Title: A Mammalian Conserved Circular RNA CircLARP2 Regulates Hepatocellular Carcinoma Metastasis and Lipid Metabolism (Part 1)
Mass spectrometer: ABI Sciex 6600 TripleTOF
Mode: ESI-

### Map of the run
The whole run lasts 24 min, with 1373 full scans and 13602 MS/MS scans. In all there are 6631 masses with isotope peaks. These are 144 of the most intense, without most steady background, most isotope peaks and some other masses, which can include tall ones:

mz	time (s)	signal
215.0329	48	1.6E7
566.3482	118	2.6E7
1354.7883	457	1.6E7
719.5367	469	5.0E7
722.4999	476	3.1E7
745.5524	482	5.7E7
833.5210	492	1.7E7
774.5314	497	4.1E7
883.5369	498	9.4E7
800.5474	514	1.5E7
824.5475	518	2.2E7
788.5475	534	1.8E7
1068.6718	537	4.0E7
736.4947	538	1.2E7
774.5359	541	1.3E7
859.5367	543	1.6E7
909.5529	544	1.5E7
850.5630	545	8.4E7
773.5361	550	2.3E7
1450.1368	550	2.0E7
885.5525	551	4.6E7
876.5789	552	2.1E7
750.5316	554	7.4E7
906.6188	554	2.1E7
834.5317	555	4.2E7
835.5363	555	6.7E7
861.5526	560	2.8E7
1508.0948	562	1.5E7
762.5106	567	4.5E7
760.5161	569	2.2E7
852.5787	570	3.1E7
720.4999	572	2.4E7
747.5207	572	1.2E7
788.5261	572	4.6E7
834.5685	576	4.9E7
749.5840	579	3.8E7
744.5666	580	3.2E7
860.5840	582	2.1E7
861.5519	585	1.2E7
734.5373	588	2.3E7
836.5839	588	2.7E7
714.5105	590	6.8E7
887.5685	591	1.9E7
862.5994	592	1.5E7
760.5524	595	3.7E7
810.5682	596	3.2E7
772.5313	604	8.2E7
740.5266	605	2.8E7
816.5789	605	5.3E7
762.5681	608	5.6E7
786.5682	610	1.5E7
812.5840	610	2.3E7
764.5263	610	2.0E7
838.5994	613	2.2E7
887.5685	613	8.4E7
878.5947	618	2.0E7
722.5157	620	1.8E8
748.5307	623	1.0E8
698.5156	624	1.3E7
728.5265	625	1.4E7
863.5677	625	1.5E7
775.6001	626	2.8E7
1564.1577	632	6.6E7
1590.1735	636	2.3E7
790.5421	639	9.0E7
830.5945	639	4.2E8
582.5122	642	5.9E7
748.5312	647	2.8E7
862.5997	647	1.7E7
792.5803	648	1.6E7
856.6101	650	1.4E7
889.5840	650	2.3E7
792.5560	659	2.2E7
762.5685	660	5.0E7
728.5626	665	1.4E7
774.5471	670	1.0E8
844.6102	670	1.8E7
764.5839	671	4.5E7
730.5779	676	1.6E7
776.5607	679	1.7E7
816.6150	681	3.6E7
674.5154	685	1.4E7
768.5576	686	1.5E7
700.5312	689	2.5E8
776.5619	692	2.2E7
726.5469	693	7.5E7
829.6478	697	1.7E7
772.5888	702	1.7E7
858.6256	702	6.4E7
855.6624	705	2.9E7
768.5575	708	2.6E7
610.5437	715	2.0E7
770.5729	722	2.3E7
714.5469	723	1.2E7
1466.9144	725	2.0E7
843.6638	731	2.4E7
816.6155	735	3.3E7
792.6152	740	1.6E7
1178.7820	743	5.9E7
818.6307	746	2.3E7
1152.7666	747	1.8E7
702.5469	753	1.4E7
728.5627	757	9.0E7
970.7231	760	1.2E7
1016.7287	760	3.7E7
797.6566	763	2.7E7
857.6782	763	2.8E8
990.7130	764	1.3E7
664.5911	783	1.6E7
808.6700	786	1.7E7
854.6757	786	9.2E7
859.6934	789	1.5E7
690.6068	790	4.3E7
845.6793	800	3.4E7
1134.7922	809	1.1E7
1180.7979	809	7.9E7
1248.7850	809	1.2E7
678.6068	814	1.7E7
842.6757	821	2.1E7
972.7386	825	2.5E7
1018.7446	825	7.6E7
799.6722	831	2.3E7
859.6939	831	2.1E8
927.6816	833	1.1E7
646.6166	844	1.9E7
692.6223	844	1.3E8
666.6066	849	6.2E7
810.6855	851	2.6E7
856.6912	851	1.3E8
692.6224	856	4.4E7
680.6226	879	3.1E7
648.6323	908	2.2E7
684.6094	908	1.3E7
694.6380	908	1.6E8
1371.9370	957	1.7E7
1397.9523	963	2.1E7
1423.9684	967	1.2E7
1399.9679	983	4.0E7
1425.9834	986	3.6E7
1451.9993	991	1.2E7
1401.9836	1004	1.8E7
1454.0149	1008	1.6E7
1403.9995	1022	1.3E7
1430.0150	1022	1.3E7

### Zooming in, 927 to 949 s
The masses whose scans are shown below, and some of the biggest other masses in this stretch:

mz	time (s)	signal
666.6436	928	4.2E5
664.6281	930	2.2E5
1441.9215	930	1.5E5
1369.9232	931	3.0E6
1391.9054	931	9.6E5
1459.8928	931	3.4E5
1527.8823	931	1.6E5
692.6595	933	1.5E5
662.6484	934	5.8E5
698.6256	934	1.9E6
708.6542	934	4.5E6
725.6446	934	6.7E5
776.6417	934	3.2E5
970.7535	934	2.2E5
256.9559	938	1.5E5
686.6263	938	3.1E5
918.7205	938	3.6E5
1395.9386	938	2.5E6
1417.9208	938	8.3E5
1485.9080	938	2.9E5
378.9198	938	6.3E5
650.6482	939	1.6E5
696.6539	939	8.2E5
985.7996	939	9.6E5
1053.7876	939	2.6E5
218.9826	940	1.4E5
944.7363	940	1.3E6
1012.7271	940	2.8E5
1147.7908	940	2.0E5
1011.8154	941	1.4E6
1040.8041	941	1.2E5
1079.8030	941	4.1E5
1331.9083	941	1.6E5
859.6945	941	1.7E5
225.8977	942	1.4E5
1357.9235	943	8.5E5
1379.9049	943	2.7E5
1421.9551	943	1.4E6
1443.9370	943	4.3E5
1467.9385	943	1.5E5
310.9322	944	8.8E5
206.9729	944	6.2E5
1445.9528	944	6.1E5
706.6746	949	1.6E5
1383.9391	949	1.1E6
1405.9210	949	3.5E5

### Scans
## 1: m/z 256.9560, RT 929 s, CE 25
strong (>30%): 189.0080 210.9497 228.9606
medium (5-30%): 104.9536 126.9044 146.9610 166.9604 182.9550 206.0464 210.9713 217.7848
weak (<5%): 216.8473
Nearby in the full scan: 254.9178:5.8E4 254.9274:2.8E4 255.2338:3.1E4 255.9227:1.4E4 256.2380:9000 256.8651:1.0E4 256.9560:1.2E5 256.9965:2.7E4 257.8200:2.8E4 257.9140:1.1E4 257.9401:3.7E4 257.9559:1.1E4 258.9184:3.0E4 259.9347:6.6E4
Reads as inorganic or metal-containing ion. (p = 0.80)

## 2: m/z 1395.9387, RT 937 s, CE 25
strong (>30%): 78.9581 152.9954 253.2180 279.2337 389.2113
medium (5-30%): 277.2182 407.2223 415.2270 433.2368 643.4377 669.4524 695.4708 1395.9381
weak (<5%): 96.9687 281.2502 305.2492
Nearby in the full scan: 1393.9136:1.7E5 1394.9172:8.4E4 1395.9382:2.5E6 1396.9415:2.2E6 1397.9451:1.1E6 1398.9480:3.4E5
Best ion formula, uncertain: C77H137O17P2-. (p = 0.53).
Peak formulas, by exact mass:
- 1395.9381 C77H137O17P2- precursor
- 433.2368 C21H38O7P-
- 415.2270 C21H36O6P-
- 407.2223 C19H36O7P-
- 389.2113 C19H34O6P-
- 281.2502 C18H33O2-
- 279.2337 C18H31O2-
- 277.2182 C18H29O2-
- 253.2180 C16H29O2-
- 152.9954 C3H6O5P-

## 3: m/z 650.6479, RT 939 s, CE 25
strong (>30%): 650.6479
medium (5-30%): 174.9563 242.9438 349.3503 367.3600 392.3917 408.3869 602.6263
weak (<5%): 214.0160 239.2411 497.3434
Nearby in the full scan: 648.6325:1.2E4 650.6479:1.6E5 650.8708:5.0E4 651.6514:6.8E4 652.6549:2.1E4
A weak lead: Cer 42:0;O2, C42H85NO3, [M-H]-. (p = 0.54).
Peak formulas, by exact mass:
- 650.6479 C42H84NO3- precursor
- 602.6263 C41H80NO-
- 408.3869 C26H50NO2-
- 392.3917 C26H50NO-
- 367.3600 C24H47O2-

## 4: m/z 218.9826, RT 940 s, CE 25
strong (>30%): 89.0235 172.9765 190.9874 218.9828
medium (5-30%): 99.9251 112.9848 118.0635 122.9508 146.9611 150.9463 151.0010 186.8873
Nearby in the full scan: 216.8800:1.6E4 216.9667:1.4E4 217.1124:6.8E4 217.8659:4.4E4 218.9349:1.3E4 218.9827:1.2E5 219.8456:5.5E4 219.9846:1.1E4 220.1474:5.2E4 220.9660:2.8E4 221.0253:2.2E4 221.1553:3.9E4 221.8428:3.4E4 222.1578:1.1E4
Reads as inorganic or metal-containing ion. (p = 0.80)

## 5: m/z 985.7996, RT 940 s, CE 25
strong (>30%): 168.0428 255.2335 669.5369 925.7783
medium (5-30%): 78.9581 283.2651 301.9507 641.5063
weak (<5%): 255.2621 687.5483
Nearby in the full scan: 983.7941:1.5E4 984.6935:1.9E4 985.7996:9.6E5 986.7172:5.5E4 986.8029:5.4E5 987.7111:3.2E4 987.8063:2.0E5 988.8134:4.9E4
Ion C56H110N2O9P-, likely [M+HCOO]- of C55H109N2O7P; structure open. (p = 0.98). Likely class: Sphingolipids.
Peak formulas, by exact mass:
- 925.7783 C54H106N2O7P-
- 669.5369 C38H74N2O5P-
- 641.5063 C36H70N2O5P-
- 283.2651 C18H35O2-
- 255.2335 C16H31O2-
- 168.0428 C4H11NO4P-
Possible structures for C55H109N2O7P [M+HCOO]- (probability):
- CCCCCCCCCCCC=CC(OC(=O)CCCCCCCCCCCCCCC)C(COP(=O)([O-])OCC[N+](C)(C)C)NC(=O)CCCCCCCCCCCCCCCCC, p=0.09
- CCCCCCCCCCCCCC=CC(OC(=O)CCCCCCCCCCCCCCC)C(COP(=O)([O-])OCC[N+](C)(C)C)NC(=O)CCCCCCCCCCCCCCC, p=0.09
- something else, p=0.82

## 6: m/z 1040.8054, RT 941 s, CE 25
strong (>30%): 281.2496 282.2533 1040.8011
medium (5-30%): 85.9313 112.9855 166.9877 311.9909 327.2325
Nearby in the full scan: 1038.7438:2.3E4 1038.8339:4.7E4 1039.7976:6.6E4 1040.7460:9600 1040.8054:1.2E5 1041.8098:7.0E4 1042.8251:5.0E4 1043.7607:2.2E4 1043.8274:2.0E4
Best ion formula, uncertain: C60H112O11P-. What was isolated is the M+1 isotope of that ion.

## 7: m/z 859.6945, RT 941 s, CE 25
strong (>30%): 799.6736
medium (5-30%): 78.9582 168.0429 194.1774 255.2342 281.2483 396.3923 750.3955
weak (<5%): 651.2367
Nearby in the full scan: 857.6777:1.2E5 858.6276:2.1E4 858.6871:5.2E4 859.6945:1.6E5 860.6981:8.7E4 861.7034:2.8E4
SM 42:1;O2, C47H95N2O6P, [M+HCOO]-; sphingomyelin by its class-specific fragments.
Peak formulas, by exact mass:
- 799.6736 C46H92N2O6P-
- 255.2342 C16H31O2-
- 168.0429 C4H11NO4P-

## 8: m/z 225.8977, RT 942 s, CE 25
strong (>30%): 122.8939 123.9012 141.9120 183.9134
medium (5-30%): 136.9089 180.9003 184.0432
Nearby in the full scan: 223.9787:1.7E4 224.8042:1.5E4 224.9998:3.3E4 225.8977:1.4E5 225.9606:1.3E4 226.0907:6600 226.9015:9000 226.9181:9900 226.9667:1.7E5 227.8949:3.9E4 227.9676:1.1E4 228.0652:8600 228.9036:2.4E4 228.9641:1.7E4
Reads as inorganic or metal-containing ion. (p = 0.80)

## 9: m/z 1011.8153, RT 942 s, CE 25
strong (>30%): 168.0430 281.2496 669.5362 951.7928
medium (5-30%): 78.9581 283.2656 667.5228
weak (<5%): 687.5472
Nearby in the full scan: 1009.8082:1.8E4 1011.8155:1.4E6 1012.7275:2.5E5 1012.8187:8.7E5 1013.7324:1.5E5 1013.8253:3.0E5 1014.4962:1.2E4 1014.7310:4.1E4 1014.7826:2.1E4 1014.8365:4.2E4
Best ion formula, uncertain: C58H112N2O9P-. (p = 0.66).
Peak formulas, by exact mass:
- 951.7928 C56H108N2O7P-
- 669.5362 C38H74N2O5P-
- 283.2656 C18H35O2-
- 281.2496 C18H33O2-
- 168.0430 C4H11NO4P-
Possible structures for C57H111N2O7P [M+HCOO]- (probability):
- CCCCCCC=CCCCCCCCCCC(=O)OC(C=CCCCCCCCCCCCCC)C(COP(=O)([O-])OCC[N+](C)(C)C)NC(=O)CCCCCCCCCCCCCCC, p=0.16
- CCCCCCC=CCCCCCCCCCC(=O)OC(C=CCCCCCCCCCCC)C(COP(=O)([O-])OCC[N+](C)(C)C)NC(=O)CCCCCCCCCCCCCCCCC, p=0.08
- something else, p=0.76

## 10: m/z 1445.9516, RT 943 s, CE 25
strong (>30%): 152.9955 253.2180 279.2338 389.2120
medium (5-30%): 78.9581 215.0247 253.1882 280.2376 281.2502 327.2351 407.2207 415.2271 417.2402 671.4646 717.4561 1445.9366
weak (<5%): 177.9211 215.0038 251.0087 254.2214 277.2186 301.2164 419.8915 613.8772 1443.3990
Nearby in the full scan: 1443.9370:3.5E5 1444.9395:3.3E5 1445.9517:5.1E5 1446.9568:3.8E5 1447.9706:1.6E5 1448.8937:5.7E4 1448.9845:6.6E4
A weak lead: CL 72:9, C81H140O17P2, [M-H]-. (p = 0.53).
Peak formulas, by exact mass:
- 1445.9366 C81H139O17P2- precursor
- 415.2271 C21H36O6P-
- 407.2207 C19H36O7P-
- 389.2120 C19H34O6P-
- 281.2502 C18H33O2-
- 279.2338 C18H31O2-
- 277.2186 C18H29O2-
- 253.2180 C16H29O2-
- 215.0247 C5H13O5P2-
- 215.0038 C8H9O3P2-
- 152.9955 C3H6O5P-

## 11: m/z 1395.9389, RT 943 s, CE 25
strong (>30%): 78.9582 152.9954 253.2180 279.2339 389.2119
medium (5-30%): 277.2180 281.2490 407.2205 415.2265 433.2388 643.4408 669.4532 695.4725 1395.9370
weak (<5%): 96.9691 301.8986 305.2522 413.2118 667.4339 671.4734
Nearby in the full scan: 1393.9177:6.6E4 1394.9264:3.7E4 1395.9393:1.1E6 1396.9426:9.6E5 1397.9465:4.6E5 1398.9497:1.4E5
Best ion formula, uncertain: C77H137O17P2-. (p = 0.53).
Peak formulas, by exact mass:
- 1395.9370 C77H137O17P2- precursor
- 433.2388 C28H33O4-
- 415.2265 C21H36O6P-
- 407.2205 C19H36O7P-
- 389.2119 C19H34O6P-
- 281.2490 C18H33O2-
- 279.2339 C18H31O2-
- 277.2180 C18H29O2-
- 253.2180 C16H29O2-
- 152.9954 C3H6O5P-

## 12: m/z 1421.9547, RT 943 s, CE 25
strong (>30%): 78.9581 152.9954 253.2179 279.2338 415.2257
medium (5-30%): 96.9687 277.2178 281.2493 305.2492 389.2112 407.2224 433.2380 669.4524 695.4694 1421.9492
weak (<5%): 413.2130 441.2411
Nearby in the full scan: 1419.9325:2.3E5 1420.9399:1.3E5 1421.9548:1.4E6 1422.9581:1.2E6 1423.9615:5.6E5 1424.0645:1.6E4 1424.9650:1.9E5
Ion C79H139O17P2-, likely [M-H]- of C79H140O17P2; structure open. (p = 0.72). Likely class: Glycerophospholipids.
Peak formulas, by exact mass:
- 1421.9492 C79H139O17P2- precursor
- 441.2411 C23H38O6P-
- 433.2380 C21H38O7P-
- 415.2257 C21H36O6P-
- 407.2224 C19H36O7P-
- 389.2112 C19H34O6P-
- 305.2492 C20H33O2-
- 281.2493 C18H33O2-
- 279.2338 C18H31O2-
- 277.2178 C18H29O2-
- 253.2179 C16H29O2-
- 152.9954 C3H6O5P-

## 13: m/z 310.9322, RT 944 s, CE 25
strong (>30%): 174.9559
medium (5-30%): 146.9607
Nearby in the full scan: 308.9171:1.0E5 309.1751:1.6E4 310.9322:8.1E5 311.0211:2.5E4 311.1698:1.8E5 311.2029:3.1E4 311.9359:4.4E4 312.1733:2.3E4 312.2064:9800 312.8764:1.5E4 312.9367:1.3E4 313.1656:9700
Reads as inorganic or metal-containing ion. (p = 0.80)

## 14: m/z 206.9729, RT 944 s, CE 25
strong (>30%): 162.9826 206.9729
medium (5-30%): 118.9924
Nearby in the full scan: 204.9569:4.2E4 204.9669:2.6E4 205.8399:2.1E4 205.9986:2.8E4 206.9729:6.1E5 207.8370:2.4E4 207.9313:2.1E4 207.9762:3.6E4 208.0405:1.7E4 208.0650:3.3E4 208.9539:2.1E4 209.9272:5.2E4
Reads as inorganic or metal-containing ion. (p = 0.80)

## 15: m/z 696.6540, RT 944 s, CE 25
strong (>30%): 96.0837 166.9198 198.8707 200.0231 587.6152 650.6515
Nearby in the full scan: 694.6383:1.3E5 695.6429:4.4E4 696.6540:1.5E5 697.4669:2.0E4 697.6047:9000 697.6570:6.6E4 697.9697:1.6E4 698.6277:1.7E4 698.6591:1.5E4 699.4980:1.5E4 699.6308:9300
Appears at about the same time as scan 3, and together they fit one molecule, C42H85NO3, as [M-H]- there and [M+HCOO]- here. So this ion is probably C43H86NO5-.

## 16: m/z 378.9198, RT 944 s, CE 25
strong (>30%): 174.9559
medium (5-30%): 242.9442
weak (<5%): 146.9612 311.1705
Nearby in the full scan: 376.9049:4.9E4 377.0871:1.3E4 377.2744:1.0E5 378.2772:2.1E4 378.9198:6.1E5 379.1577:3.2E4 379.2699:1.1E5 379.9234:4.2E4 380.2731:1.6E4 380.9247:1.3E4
Reads as inorganic or metal-containing ion. (p = 0.80)

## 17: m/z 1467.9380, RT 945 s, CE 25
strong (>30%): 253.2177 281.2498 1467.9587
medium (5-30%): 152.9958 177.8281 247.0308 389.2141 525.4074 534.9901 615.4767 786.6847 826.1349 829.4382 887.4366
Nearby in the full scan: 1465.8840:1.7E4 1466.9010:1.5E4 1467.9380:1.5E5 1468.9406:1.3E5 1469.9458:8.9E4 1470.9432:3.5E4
Appears at about the same time as scan 10, and together they fit one molecule, C81H140O17P2, as [M-H]- there and [M+Na-2H]- here. Going by this scan only: Best ion formula, uncertain: C83H137O17P2-. (p = 0.71).
Peak formulas, by exact mass:
- 389.2141 C26H29O3-
- 281.2498 C18H33O2-
- 253.2177 C16H29O2-
- 152.9958 C3H6O5P-

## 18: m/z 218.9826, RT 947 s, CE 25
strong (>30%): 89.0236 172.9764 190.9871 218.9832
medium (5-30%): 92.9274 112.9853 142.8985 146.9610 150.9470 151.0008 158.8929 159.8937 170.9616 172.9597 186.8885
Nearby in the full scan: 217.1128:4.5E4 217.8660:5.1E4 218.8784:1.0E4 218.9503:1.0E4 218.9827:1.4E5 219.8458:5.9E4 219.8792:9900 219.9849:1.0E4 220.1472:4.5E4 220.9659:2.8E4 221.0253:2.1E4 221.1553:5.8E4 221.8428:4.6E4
Reads as inorganic or metal-containing ion. (p = 0.80)

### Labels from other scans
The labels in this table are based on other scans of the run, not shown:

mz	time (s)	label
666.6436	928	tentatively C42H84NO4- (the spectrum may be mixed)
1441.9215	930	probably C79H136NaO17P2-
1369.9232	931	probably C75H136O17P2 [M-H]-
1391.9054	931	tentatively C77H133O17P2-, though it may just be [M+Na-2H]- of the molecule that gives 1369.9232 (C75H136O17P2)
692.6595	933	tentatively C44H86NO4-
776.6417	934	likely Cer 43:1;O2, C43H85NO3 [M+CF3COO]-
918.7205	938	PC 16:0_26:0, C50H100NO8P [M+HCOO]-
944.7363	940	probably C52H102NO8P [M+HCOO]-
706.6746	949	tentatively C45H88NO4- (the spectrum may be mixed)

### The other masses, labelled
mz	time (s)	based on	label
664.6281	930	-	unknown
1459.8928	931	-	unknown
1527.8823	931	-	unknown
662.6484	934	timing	probably [M-H]- of the molecule that gives 776.6417 (likely Cer 43:1;O2)
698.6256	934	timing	probably [M+Cl]- of the molecule that gives 776.6417 (likely Cer 43:1;O2)
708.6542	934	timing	probably [M+HCOO]- of the molecule that gives 776.6417 (likely Cer 43:1;O2)
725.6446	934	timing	probably [M+NO3]- of the molecule that gives 776.6417 (likely Cer 43:1;O2)
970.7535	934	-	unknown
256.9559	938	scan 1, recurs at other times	probably an inorganic or metal-containing ion (perhaps background, or a peak's tail)
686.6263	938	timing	probably [M+Cl]- of the molecule that gives 650.6482 (tentatively Cer 42:0;O2)
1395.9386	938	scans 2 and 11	tentatively C77H137O17P2-
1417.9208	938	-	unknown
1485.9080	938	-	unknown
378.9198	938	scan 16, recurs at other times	probably an inorganic or metal-containing ion (perhaps background, or a peak's tail)
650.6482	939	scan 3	tentatively Cer 42:0;O2, C42H85NO3 [M-H]-
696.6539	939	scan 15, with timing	probably [M+HCOO]- of the molecule that gives 650.6482 (tentatively Cer 42:0;O2)
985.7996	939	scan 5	probably C55H109N2O7P [M+HCOO]-
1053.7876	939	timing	probably [M+HCOO+HCOONa]- of the molecule that gives 985.7996 (C55H109N2O7P)
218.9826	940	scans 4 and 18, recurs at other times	probably an inorganic or metal-containing ion (perhaps background, or a peak's tail)
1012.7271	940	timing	probably [M+HCOO+HCOONa]- of the molecule that gives 944.7363 (C52H102NO8P)
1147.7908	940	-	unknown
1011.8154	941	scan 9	tentatively C58H112N2O9P-
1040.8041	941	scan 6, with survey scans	probably an isotope peak of 1039.7961
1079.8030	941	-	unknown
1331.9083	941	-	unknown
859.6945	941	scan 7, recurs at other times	SM 42:1;O2, C47H95N2O6P [M+HCOO]- (perhaps background, or a peak's tail)
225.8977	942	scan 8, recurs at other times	probably an inorganic or metal-containing ion (perhaps background, or a peak's tail)
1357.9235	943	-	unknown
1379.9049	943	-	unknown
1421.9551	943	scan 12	probably C79H140O17P2 [M-H]-
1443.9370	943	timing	probably [M+Na-2H]- of the molecule that gives 1421.9551 (C79H140O17P2)
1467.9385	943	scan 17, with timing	tentatively C83H137O17P2-, though it may just be [M+Na-2H]- of the molecule that gives 1445.9528 (tentatively CL 72:9)
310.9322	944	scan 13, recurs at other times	probably an inorganic or metal-containing ion (perhaps background, or a peak's tail)
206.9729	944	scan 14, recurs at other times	probably an inorganic or metal-containing ion (perhaps background, or a peak's tail)
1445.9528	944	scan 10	tentatively CL 72:9, C81H140O17P2 [M-H]-
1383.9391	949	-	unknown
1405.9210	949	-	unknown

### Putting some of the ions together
- At 934 s, 5 masses probably come from one molecule, likely Cer 43:1;O2 (C43H85NO3): 776.6417 [M+CF3COO]-, 662.6484 [M-H]-, 708.6542 [M+HCOO]-, 698.6256 [M+Cl]- and 725.6446 [M+NO3]-.
- At 939 s, 3 masses probably come from one molecule, tentatively Cer 42:0;O2 (C42H85NO3): 650.6482 [M-H]-, 696.6539 [M+HCOO]- and 686.6263 [M+Cl]-.
- At 939 s, 2 masses probably come from one molecule, C55H109N2O7P: 985.7996 [M+HCOO]- and 1053.7876 [M+HCOO+HCOONa]-.
- At 940 s, 2 masses probably come from one molecule, C52H102NO8P: 944.7363 [M+HCOO]- and 1012.7271 [M+HCOO+HCOONa]-.
- At 943 s, 2 masses probably come from one molecule, C79H140O17P2: 1421.9551 [M-H]- and 1443.9370 [M+Na-2H]-.